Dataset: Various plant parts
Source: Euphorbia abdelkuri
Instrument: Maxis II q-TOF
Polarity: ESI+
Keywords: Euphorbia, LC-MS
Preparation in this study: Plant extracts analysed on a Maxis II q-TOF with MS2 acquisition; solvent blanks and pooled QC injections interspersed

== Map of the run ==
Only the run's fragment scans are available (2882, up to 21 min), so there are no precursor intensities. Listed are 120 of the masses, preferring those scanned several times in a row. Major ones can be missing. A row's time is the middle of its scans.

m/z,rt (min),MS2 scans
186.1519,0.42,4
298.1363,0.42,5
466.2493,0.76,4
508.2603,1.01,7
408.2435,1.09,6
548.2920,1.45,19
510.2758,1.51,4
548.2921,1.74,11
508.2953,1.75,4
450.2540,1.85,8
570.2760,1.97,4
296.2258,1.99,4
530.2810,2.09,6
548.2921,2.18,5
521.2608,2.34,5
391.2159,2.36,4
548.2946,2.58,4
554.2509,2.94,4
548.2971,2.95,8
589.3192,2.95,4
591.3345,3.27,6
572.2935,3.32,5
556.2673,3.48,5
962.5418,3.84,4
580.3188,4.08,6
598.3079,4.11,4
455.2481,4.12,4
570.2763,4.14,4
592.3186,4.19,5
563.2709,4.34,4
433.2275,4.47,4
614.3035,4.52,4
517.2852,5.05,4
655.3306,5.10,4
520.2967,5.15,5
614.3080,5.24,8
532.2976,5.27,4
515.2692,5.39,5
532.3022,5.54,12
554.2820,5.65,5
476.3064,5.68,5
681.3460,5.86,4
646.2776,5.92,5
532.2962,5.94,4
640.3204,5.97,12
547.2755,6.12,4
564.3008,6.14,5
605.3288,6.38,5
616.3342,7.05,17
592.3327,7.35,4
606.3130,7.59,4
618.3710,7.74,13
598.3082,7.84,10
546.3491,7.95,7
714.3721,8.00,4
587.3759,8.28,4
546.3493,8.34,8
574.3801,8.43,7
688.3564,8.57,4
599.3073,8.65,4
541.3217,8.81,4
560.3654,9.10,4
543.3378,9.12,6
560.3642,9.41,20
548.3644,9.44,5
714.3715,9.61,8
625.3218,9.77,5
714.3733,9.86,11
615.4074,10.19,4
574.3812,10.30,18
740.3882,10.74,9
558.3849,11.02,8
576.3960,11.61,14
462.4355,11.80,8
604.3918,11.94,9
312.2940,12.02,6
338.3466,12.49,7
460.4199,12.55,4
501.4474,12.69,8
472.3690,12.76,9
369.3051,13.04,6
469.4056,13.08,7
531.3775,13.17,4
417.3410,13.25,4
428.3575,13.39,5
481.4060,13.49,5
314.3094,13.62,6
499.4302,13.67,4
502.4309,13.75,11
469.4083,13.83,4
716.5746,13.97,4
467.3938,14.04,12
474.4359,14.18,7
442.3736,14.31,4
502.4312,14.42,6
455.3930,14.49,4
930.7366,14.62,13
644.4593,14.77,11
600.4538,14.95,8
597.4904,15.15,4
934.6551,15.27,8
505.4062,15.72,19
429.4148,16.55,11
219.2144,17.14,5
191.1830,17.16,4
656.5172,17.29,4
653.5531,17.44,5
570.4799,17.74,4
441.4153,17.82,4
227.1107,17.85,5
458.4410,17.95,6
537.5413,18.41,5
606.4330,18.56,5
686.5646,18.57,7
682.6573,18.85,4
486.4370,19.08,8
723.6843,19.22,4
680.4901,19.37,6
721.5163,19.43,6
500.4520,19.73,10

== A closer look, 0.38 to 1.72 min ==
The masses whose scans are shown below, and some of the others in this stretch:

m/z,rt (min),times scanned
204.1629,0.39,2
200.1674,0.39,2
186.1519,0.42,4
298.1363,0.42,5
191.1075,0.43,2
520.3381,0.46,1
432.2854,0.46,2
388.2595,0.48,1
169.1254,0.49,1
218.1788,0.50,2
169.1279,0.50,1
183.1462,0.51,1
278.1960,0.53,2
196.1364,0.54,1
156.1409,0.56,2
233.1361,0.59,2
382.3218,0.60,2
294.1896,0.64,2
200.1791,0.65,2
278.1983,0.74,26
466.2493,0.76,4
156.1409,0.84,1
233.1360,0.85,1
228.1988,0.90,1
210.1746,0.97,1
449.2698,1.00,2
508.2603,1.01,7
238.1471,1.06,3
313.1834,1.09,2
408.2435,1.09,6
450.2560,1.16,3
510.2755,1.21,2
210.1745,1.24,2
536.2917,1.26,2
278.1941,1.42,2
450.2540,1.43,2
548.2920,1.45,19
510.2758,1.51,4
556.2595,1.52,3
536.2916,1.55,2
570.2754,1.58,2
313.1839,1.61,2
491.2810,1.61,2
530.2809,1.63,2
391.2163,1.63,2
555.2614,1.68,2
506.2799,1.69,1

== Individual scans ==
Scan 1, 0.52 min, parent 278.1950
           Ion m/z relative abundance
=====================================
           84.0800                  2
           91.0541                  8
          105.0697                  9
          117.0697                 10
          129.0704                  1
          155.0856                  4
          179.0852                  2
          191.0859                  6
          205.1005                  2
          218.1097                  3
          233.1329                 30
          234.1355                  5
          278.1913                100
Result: Low-mass fragments fit 84.0800 C5H10N+. Formula candidates: C17H28NS+ 0.18.

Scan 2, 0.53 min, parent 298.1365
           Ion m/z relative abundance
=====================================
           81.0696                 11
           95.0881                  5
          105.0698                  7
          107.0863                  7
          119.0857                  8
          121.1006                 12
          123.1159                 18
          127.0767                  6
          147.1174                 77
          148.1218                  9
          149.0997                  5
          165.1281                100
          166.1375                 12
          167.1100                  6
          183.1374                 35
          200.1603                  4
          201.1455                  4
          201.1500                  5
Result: Low-mass fragments fit 127.0767 C7H11O2+, 107.0863 C8H11+.

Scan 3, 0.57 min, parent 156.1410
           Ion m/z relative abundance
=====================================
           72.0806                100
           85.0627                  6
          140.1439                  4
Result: Likely formula C9H17NO ([M+H]+, ion C9H18NO+). (p = 0.75).
Peaks:
72.0806: C4H10N+ (loss of C5H8O)

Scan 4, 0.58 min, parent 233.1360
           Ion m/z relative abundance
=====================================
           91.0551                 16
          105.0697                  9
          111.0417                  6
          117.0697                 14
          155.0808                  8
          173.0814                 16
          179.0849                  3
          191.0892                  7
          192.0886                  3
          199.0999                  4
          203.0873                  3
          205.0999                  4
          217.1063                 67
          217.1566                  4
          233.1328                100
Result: Formula candidates: C15H21S+ 0.41; C11H21O5+ 0.19.

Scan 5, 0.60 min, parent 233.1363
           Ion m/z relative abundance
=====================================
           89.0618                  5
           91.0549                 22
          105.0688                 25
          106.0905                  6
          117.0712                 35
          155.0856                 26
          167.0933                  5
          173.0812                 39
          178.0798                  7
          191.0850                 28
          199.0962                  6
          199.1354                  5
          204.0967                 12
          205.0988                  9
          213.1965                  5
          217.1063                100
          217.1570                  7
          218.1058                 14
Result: Formula candidates: C11H21O5+ 0.26.

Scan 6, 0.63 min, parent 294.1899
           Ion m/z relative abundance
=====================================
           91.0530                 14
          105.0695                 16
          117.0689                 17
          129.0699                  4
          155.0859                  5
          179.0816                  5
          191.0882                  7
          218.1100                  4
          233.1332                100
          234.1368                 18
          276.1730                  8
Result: Formula candidates: C17H28NOS+ 0.71. The first would be C17H27NOS as [M+H]+. Under C17H28NOS+: fragments: 233.1332 C15H21S+, 191.0882 C12H15S+, 155.0859 C12H11+, 129.0699 C10H9+, 117.0689 C9H9+, 105.0695 C8H9+, 91.0530 C7H7+.

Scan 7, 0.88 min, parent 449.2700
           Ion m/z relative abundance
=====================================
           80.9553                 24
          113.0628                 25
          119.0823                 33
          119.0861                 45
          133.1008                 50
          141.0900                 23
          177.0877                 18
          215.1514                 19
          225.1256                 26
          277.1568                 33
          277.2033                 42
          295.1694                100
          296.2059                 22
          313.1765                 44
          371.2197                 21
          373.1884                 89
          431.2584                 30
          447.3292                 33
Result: Neutral losses: H2O to 431.2584, C6H6 to 371.2197.

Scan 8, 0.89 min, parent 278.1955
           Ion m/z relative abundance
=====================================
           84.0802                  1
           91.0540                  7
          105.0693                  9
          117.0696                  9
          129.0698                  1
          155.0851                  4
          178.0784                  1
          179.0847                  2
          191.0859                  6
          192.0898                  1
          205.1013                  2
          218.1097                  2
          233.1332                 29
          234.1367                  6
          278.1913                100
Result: Low-mass fragments fit 84.0802 C5H10N+. Formula candidates: C17H28NS+ 0.15.

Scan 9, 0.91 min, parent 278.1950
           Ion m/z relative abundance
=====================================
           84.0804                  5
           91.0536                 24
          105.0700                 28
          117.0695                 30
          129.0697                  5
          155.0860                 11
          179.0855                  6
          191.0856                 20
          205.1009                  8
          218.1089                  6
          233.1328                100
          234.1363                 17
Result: Formula candidates: C17H28NS+ 0.15.

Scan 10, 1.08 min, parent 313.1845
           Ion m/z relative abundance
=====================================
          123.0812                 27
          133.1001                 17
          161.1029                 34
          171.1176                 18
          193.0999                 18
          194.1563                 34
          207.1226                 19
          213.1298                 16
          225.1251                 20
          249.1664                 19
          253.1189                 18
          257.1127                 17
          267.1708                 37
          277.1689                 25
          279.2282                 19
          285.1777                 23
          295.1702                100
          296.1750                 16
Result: Neutral losses: CH2O2 + H2O to 249.1664.

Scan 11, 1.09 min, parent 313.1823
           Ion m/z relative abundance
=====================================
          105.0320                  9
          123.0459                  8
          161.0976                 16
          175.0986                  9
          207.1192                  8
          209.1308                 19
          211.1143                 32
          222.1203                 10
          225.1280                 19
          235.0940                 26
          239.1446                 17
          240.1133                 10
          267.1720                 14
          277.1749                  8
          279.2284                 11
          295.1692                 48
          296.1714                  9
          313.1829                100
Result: Best ion formula, uncertain: C20H25O3+. (p = 0.60).
Peaks:
267.1720: C19H23O+ (loss of CH2O2)
239.1446: C17H19O+ (loss of C3H6O2)
225.1280: C16H17O+ (loss of C4H8O2)
209.1308: C16H17+
161.0976: C11H13O+
105.0320: C7H5O+

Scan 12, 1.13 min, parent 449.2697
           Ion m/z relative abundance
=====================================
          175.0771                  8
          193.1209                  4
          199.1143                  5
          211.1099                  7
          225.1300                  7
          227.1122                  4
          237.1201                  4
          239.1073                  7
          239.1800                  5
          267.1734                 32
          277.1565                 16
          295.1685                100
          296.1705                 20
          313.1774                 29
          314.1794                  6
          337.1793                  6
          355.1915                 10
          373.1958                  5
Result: Best ion formula, uncertain: C29H37O4+. (p = 0.53).
Peaks:
355.1915: C22H27O4+ (loss of C7H10)
337.1793: C22H25O3+
277.1565: C20H21O+
267.1734: C19H23O+
239.1800: C18H23+
239.1073: C16H15O2+
211.1099: C15H15O+
193.1209: C12H17O2+
175.0771: C11H11O2+

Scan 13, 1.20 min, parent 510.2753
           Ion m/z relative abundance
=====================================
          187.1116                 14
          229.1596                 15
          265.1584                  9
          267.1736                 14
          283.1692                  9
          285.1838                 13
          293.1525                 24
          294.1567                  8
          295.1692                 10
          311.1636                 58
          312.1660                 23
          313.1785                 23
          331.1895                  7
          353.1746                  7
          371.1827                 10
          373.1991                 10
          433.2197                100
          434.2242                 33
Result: Best ion formula, uncertain: C26H40NO9+. A better scan would help confirm this. (p = 0.78).
Peaks:
433.2197: C24H33O7+ (loss of C2H7NO2)
373.1991: C22H29O5+
331.1895: C20H27O4+
285.1838: C19H25O2+
283.1692: C19H23O2+
267.1736: C19H23O+
265.1584: C19H21O+
229.1596: C16H21O+
187.1116: C13H15O+

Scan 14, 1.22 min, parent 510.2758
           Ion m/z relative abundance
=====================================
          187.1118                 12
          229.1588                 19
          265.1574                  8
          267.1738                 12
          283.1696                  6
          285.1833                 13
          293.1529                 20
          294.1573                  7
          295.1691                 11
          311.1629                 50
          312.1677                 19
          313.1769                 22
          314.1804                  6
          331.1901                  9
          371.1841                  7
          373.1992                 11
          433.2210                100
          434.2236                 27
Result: Likely formula C26H36O9 ([M+NH4]+, ion C26H40NO9+). A better scan would help confirm this. (p = 0.73).
Peaks:
433.2210: C24H33O7+ (loss of C2H7NO2)
373.1992: C22H29O5+
331.1901: C20H27O4+
285.1833: C19H25O2+
283.1696: C19H23O2+
267.1738: C19H23O+
265.1574: C19H21O+
229.1588: C16H21O+
187.1118: C13H15O+

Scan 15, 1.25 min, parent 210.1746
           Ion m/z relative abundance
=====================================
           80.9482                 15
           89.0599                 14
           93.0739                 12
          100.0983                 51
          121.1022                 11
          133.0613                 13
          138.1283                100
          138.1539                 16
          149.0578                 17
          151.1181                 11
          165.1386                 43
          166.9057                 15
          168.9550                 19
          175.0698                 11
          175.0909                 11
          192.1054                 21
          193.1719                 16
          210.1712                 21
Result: Low-mass fragments fit 138.1283 C9H16N+.

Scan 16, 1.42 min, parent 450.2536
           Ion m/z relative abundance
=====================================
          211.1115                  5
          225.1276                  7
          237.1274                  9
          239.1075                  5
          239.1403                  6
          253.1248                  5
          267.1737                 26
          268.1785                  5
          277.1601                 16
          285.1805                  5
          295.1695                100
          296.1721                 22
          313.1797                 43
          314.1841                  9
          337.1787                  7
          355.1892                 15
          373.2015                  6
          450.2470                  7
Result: Best ion formula, uncertain: C24H36NO7+. A better scan would help confirm this. Some main peaks are unassigned, so the spectrum may be mixed.

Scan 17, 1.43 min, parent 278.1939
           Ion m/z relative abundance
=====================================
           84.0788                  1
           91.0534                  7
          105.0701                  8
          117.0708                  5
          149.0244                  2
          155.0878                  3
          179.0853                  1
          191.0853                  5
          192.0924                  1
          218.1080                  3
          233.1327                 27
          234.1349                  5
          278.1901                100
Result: Formula candidates: C17H28NS+ 0.36.

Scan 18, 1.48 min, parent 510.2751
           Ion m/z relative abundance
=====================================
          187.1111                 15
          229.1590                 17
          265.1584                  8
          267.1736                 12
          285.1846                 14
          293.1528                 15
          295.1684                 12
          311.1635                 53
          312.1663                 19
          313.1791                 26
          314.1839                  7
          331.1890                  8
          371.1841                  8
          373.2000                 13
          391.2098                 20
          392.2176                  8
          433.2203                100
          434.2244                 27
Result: Likely formula C26H36O9 ([M+NH4]+, ion C26H40NO9+). A better scan would help confirm this. (p = 0.71).
Peaks:
433.2203: C24H33O7+ (loss of C2H7NO2)
391.2098: C22H31O6+
373.2000: C22H29O5+
331.1890: C20H27O4+
285.1846: C19H25O2+
267.1736: C19H23O+
265.1584: C19H21O+
229.1590: C16H21O+
187.1111: C13H15O+

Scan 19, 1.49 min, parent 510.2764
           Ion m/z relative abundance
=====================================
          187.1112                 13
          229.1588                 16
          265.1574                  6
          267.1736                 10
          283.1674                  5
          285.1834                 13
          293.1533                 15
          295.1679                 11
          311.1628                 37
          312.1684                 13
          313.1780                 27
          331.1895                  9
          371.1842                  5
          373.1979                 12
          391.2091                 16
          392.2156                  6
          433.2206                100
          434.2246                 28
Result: Formula candidates: C30H41NO4P+ 0.70. The first would be C30H40NO4P as [M+H]+. Under C30H41NO4P+: fragments: 391.2091 C29H27O+, 373.1979 C29H25+, 229.1588 C16H21O+, 187.1112 C13H15O+.

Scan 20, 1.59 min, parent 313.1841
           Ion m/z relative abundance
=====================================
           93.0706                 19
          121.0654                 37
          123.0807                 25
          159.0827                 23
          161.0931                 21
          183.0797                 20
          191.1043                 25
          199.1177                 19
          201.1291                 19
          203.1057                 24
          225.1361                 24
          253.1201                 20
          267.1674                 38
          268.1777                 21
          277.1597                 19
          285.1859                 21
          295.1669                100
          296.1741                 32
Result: Low-mass fragments fit 93.0706 C7H9+.

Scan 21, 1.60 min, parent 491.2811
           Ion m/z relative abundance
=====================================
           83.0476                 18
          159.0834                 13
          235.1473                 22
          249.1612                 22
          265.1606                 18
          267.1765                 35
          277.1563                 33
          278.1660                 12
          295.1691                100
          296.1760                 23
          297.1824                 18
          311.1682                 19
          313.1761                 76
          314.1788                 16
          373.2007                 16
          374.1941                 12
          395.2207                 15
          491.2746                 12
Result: Best ion formula, uncertain: C26H39N2O7+. This ion alone may not settle the call. (p = 0.71).
Peaks:
491.2746: C26H39N2O7+ precursor
374.1941: C21H28NO5+
373.2007: C22H29O5+
277.1563: C15H21N2O3+
265.1606: C19H21O+
235.1473: C18H19+
83.0476: C5H7O+

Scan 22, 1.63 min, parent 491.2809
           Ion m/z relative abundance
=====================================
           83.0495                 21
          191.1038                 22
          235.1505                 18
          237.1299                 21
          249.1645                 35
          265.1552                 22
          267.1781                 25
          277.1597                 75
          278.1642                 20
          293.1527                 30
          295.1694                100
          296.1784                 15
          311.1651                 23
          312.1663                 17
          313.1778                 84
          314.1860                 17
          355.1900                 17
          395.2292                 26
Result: Best ion formula, uncertain: C28H40FO6+. (p = 0.58).
Structure candidates for C28H39FO6 [M+H]+, most likely first:
Dexamethasone Tebutate, CC1CC2C3CCC4=CC(=O)C=CC4(C)C3(F)C(O)CC2(C)C1(O)C(=O)COC(=O)CC(C)(C)C 0.38
something else 0.62
Peaks:
293.1527: C17H22FO3+
277.1597: C17H22FO2+
265.1552: C19H21O+
237.1299: C14H18FO2+
235.1505: C15H20FO+
83.0495: C5H7O+

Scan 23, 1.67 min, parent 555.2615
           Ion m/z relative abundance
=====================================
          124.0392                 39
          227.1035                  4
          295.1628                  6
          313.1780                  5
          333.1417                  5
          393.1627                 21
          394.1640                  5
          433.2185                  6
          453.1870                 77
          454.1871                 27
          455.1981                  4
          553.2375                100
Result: Best ion formula, uncertain: C31H39O9+. A better scan would help confirm this.

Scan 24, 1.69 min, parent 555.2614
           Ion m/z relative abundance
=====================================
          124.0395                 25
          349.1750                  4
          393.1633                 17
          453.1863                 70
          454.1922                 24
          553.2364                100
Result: Best ion formula, uncertain: C31H39O9+. A better scan would help confirm this.

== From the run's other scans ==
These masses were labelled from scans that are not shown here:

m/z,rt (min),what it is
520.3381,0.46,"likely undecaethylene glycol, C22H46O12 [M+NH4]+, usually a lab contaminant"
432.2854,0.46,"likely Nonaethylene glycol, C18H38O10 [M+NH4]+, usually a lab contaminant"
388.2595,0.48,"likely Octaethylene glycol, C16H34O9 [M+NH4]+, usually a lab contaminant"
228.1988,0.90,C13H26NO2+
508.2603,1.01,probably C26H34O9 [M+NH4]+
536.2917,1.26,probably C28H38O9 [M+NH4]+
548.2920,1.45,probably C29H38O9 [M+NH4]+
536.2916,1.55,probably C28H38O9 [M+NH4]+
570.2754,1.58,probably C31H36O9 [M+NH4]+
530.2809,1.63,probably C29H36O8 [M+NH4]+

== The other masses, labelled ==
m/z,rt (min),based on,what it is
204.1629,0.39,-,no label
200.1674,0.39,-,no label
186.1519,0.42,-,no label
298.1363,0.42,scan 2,no label
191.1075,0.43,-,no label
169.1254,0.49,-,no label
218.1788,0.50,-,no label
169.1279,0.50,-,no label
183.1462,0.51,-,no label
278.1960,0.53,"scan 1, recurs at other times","no label (perhaps background, or a peak's tail)"
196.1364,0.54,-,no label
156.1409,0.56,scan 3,probably C9H17NO [M+H]+
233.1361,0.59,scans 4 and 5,no label
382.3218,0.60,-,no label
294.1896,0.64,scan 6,no label
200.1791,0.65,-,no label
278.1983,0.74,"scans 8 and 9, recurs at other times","no label (perhaps background, or a peak's tail)"
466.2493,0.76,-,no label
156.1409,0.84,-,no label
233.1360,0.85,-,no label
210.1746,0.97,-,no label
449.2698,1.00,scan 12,tentatively C29H37O4+
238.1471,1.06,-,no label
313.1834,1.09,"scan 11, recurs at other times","tentatively C20H25O3+ (perhaps background, or a peak's tail)"
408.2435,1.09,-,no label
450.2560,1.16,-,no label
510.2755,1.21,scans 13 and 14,probably C26H36O9 [M+NH4]+
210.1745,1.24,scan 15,no label
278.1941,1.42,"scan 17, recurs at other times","no label (perhaps background, or a peak's tail)"
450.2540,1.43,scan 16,tentatively C24H36NO7+ (the spectrum may be mixed)
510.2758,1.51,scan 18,probably C26H36O9 [M+NH4]+
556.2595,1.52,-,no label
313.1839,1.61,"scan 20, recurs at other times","no label (perhaps background, or a peak's tail)"
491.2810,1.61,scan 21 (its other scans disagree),tentatively C26H39N2O7+
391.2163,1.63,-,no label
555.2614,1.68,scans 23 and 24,tentatively C31H39O9+
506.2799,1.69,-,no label